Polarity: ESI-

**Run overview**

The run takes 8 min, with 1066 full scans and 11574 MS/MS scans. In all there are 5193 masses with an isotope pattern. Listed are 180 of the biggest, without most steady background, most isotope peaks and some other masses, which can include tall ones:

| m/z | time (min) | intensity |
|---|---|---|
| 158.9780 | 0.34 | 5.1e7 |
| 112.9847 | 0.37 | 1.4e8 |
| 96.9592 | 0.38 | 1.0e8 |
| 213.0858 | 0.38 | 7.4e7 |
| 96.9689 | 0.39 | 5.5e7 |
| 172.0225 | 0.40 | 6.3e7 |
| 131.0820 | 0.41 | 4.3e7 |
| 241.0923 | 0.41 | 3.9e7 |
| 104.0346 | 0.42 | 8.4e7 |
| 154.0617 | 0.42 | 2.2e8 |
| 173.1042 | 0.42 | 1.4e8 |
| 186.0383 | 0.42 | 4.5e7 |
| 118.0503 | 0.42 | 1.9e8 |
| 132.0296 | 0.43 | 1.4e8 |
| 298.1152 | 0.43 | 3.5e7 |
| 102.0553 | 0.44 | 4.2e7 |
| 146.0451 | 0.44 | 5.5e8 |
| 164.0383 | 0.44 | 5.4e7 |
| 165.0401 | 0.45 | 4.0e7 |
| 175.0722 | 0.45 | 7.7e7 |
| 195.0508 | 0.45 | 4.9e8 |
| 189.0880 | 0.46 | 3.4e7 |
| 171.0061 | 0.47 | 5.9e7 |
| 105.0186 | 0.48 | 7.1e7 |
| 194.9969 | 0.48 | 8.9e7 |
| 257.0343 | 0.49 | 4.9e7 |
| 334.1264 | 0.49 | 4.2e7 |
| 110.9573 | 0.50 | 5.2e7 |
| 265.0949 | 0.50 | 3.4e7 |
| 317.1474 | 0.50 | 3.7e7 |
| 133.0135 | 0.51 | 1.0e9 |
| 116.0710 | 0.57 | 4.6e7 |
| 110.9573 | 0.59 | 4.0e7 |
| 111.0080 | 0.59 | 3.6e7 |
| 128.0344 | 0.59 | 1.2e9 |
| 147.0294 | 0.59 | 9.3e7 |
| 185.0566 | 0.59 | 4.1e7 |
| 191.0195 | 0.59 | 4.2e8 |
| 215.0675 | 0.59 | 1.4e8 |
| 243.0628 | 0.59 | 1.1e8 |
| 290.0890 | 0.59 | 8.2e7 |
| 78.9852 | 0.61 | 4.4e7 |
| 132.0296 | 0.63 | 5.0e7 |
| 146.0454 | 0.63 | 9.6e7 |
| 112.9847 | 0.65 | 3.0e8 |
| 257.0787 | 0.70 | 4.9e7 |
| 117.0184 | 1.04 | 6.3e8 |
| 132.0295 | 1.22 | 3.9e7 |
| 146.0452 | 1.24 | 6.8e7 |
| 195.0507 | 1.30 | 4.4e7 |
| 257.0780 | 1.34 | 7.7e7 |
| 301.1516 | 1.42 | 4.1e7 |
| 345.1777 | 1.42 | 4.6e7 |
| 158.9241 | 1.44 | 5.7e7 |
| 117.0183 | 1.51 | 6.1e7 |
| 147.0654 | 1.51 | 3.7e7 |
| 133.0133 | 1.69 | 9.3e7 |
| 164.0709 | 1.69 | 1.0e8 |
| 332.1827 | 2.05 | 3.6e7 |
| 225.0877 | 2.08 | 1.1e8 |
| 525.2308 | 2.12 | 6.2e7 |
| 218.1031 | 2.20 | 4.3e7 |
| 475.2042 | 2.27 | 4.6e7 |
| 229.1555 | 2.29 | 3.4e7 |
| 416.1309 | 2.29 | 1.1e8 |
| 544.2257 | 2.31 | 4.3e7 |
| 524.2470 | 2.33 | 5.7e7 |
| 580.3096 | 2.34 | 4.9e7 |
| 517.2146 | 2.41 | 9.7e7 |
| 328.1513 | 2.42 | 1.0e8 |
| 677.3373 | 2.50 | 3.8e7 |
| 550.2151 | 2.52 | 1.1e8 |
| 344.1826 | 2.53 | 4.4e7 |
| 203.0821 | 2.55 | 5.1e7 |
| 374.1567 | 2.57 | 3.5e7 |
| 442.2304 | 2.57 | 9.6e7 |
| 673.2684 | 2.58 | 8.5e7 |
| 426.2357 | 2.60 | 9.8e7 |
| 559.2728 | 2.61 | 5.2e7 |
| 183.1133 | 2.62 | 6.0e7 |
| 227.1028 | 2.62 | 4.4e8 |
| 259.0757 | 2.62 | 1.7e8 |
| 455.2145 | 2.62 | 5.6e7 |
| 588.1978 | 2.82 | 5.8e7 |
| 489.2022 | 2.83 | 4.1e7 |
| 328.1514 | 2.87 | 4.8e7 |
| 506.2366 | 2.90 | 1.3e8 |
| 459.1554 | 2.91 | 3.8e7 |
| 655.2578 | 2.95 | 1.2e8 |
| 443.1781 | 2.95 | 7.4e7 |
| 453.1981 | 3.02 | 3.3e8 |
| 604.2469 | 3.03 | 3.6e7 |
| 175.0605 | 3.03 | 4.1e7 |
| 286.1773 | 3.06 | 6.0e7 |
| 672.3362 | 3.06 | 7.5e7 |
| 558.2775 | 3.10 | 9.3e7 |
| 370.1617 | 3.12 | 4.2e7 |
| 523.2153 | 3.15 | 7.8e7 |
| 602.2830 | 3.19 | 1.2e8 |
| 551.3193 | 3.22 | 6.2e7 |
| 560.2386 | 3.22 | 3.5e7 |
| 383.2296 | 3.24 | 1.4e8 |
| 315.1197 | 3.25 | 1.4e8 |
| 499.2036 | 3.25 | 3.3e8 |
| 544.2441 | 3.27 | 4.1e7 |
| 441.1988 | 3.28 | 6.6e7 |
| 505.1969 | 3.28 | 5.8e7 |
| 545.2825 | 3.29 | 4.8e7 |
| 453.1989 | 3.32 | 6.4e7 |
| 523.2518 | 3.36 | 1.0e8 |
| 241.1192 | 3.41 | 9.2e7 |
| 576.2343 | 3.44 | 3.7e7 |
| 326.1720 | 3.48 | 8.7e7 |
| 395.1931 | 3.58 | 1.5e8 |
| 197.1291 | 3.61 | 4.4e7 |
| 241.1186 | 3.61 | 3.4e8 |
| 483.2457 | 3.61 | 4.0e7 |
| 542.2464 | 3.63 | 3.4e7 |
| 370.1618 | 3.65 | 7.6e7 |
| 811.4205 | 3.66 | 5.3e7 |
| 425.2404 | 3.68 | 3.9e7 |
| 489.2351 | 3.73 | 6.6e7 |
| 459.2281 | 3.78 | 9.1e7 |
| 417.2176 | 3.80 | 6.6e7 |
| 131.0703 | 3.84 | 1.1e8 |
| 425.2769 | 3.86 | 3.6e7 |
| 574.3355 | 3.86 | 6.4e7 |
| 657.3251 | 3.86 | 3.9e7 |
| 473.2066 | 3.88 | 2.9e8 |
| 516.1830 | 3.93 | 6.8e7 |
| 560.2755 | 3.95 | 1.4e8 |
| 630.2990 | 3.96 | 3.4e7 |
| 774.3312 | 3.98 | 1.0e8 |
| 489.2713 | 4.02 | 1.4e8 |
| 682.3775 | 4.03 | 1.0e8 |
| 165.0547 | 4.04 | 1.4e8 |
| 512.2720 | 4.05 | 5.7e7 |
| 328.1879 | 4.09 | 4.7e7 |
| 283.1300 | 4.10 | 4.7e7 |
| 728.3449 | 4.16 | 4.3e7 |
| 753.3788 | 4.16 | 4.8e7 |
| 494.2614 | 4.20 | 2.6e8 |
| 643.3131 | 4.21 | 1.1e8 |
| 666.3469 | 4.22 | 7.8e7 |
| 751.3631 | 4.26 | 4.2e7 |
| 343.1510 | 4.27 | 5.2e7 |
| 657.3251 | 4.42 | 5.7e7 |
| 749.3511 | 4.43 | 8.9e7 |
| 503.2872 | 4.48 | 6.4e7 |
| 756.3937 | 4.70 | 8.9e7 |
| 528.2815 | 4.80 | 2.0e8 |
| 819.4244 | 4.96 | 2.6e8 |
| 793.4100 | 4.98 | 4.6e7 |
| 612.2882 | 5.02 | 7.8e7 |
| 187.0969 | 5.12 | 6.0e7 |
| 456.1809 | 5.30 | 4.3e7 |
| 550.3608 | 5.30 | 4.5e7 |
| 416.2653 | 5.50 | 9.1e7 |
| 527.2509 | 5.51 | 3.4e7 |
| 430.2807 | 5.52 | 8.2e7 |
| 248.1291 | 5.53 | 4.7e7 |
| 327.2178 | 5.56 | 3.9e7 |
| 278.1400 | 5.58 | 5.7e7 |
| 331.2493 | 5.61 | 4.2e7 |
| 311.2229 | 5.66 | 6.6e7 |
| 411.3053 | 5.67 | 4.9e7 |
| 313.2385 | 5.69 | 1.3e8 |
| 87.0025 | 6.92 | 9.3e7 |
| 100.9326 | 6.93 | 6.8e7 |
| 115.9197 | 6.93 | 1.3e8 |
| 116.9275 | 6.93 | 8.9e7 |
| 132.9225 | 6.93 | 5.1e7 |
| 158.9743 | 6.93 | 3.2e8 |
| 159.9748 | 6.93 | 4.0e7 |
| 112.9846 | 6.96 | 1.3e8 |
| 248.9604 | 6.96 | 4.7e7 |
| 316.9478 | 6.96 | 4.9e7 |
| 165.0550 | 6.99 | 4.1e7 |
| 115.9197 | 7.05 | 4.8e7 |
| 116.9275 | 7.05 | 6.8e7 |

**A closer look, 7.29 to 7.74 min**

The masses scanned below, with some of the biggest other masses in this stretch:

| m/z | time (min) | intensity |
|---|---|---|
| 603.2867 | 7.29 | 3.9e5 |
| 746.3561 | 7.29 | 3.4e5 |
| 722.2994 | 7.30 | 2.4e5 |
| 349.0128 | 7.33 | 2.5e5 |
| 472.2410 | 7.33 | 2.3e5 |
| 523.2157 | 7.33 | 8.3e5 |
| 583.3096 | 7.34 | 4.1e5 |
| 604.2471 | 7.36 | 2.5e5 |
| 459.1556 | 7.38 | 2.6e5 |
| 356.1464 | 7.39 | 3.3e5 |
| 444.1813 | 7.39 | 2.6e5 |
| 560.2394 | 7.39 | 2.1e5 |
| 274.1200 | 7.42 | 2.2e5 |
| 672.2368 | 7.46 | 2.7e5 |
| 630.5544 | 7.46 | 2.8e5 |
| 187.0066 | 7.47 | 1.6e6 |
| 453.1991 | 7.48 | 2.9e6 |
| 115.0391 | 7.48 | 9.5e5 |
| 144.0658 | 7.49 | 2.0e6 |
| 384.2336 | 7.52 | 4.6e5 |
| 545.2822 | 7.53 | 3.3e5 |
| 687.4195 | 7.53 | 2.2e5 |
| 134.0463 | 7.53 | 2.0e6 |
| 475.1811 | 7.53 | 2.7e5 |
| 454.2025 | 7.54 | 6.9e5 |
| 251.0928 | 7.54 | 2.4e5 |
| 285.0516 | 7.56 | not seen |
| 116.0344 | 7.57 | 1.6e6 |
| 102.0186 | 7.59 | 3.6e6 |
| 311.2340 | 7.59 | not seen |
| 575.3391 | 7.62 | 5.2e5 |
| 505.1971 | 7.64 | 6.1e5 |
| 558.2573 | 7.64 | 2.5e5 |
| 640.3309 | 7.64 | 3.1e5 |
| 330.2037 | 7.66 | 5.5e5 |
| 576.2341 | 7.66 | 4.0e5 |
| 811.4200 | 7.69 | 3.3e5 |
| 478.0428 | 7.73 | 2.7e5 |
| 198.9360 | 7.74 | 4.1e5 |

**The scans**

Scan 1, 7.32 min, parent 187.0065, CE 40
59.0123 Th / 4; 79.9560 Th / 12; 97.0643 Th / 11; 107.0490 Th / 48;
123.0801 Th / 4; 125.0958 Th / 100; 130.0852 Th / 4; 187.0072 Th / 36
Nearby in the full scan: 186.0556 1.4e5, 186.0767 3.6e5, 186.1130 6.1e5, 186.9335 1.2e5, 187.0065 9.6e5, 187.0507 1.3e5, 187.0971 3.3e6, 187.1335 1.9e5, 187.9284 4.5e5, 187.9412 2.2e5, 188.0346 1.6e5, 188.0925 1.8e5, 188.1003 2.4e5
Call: Likely formula C7H8O4S ([M-H]-, ion C7H7O4S-). The spectrum may be mixed.

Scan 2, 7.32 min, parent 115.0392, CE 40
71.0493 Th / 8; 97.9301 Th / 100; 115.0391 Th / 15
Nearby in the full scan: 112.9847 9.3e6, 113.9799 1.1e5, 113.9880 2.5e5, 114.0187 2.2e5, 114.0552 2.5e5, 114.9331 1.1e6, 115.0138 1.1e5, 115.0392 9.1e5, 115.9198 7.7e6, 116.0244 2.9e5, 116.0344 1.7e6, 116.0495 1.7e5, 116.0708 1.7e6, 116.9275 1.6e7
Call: Likely formula C5H8O3 ([M-H]-, ion C5H7O3-). The spectrum may be mixed.

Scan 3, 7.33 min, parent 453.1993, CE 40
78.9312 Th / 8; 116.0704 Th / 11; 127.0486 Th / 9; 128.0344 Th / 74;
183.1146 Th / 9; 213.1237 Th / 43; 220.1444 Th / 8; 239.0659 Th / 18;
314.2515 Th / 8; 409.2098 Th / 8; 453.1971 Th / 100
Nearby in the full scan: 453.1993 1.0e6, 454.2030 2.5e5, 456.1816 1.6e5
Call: Probably not a sample metabolite as such: magnesium adduct ion, MgC18H36NO8Cl-.

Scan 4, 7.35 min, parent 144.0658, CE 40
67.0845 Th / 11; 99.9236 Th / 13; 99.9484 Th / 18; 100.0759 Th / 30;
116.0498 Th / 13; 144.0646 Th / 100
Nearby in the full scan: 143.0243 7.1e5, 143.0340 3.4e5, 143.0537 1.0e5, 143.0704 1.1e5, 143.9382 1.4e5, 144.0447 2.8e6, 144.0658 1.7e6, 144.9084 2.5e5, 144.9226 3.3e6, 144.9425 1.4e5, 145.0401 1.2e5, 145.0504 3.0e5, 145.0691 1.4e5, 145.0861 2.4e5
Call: Best ion formula, uncertain: C6H10NO3-. The spectrum may be mixed.

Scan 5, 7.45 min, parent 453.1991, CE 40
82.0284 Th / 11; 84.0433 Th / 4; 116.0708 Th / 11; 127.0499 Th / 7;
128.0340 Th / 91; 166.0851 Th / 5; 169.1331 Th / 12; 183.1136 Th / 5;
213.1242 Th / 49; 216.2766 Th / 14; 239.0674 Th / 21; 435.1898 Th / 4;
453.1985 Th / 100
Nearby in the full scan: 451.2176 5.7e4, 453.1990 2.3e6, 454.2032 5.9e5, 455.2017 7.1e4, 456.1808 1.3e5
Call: Probably not a sample metabolite as such: magnesium adduct ion, MgC18H36NO8Cl-.

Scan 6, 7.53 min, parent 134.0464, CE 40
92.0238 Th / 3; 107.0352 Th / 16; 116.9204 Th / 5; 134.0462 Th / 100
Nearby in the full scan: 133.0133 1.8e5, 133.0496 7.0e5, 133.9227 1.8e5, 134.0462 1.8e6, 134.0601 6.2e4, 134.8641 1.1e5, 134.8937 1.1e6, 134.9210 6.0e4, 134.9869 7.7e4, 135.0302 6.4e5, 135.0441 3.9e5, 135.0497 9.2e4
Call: Best ion formula, uncertain: C4H8NO4-. This ion alone may not settle the call.
Annotated peaks:
  107.0352 C3H7O4- loss of HCN
  134.0462 precursor

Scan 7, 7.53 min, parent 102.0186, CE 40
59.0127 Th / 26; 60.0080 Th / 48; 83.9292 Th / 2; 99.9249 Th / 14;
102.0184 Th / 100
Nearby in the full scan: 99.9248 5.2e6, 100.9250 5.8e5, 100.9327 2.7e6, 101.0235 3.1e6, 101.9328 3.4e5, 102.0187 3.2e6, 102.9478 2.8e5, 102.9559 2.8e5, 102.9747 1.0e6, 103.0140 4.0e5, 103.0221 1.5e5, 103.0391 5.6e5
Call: Best ion formula, uncertain: C3H4NO3-.
Annotated peaks:
  59.0127 C2H3O2- loss of HNCO
  60.0080 CH2NO2- loss of C2H2O
  102.0184 precursor

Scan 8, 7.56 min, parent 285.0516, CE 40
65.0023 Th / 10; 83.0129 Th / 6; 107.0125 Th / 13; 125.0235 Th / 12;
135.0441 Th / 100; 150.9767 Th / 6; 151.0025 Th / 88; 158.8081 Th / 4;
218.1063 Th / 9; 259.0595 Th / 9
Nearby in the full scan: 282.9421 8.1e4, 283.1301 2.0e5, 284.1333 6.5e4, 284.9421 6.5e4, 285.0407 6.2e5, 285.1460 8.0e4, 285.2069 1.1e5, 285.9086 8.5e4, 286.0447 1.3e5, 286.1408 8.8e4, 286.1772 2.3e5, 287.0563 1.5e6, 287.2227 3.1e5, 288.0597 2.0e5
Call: Formula candidates: C12H14O6P- 0.35. By mass alone: 83.0129 C4H3O2-.

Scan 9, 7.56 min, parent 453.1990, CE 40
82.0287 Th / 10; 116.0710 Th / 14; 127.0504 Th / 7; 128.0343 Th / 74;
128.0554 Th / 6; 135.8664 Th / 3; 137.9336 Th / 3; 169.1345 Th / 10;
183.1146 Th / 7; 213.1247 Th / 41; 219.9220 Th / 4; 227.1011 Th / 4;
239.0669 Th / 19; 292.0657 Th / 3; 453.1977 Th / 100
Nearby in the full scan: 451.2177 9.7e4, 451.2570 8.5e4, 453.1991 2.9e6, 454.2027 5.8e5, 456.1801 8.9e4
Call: Probably not a sample metabolite as such: magnesium adduct ion, MgC18H36NO8Cl-.

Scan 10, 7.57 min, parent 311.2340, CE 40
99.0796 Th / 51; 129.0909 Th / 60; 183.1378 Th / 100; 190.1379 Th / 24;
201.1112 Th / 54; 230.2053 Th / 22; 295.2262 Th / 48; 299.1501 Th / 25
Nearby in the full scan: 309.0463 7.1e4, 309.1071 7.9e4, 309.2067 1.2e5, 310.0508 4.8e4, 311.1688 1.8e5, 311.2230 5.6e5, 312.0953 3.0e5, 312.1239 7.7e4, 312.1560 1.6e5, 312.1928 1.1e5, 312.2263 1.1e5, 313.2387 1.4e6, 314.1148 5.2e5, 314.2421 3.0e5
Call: Best ion formula, uncertain: C17H31N2O3-.
Annotated peaks:
  99.0796 C6H11O-
  129.0909 C7H13O2-
  183.1378 C11H19O2-

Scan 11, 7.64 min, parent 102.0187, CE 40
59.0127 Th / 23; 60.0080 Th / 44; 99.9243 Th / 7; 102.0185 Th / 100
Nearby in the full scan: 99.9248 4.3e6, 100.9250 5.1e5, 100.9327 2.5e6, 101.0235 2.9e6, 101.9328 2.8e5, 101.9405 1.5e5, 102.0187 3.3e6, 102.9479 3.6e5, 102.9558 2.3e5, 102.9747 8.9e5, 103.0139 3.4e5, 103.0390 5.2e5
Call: Best ion formula, uncertain: C3H4NO3-.
Annotated peaks:
  59.0127 C2H3O2- loss of HNCO
  60.0080 CH2NO2- loss of C2H2O
  102.0185 precursor

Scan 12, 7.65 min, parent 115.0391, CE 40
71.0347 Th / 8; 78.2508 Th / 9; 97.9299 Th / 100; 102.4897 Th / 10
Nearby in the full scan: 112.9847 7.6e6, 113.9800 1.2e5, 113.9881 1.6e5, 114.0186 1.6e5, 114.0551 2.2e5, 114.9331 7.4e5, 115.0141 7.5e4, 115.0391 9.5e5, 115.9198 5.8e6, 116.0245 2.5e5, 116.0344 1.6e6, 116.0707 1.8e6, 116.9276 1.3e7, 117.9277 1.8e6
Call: The ion is C5H7O3-. This scan alone may not settle the call. The spectrum may be mixed.

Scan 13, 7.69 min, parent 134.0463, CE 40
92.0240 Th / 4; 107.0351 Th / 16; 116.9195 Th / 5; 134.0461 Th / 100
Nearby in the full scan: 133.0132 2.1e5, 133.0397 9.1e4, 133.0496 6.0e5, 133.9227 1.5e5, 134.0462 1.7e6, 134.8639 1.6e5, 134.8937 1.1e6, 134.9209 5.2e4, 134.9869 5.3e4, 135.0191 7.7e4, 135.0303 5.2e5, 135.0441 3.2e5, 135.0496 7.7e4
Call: The ion is C5H4N5-. This scan alone may not settle the call.
Annotated peaks:
  92.0240 C4H2N3- loss of CH2N2
  107.0351 C4H3N4- loss of HCN
  134.0461 precursor

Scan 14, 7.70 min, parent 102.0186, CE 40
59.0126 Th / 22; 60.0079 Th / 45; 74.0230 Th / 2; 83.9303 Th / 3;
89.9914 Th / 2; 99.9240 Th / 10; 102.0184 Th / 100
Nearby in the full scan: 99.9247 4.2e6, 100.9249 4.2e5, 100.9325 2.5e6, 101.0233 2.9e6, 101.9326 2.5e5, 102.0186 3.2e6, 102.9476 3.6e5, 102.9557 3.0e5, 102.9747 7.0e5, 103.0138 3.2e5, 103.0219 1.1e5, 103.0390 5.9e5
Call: Best ion formula, uncertain: C3H4NO3-.
Annotated peaks:
  59.0126 C2H3O2- loss of HNCO
  60.0079 CH2NO2- loss of C2H2O
  74.0230 C2H4NO2- loss of CO
  102.0184 precursor

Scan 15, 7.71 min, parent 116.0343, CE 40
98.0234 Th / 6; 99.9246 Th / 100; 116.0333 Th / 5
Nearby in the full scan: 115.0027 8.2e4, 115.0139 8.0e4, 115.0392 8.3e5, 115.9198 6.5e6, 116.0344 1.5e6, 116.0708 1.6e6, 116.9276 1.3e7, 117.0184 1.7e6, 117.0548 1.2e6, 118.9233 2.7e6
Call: Likely formula C4H7NO3 ([M-H]-, ion C4H6NO3-). The spectrum may be mixed.

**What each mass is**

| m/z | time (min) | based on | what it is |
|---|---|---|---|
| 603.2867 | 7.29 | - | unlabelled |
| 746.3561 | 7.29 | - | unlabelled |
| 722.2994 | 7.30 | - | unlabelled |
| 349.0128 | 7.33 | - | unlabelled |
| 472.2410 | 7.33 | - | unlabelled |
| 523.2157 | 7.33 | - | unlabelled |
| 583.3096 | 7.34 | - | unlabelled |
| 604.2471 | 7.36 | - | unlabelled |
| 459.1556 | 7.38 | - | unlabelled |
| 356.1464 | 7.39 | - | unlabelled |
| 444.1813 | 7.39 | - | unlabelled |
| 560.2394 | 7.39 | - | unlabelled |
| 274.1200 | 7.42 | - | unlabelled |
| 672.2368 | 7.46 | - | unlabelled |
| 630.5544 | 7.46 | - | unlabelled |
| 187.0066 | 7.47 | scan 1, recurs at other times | probably C7H8O4S [M-H]- (the spectrum may be mixed) (perhaps background, or a peak's tail) |
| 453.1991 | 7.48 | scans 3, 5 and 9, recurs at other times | probably a magnesium adduct ion (perhaps background, or a peak's tail) |
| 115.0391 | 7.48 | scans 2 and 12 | probably C5H8O3 [M-H]- (the spectrum may be mixed) |
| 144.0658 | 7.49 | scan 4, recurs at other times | tentatively C6H10NO3- (the spectrum may be mixed) (perhaps background, or a peak's tail) |
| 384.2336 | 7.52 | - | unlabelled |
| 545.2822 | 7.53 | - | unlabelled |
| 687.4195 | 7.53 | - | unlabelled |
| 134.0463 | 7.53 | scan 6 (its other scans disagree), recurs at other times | tentatively C4H8NO4- (perhaps background, or a peak's tail) |
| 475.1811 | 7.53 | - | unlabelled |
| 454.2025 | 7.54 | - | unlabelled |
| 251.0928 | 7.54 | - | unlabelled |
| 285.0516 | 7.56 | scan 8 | unlabelled |
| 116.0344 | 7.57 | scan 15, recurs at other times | probably C4H7NO3 [M-H]- (the spectrum may be mixed) (perhaps background, or a peak's tail) |
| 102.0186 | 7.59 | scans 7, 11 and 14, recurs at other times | tentatively C3H4NO3- (perhaps background, or a peak's tail) |
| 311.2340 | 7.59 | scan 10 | tentatively C17H31N2O3- (not in the survey scan, so doubtful) |
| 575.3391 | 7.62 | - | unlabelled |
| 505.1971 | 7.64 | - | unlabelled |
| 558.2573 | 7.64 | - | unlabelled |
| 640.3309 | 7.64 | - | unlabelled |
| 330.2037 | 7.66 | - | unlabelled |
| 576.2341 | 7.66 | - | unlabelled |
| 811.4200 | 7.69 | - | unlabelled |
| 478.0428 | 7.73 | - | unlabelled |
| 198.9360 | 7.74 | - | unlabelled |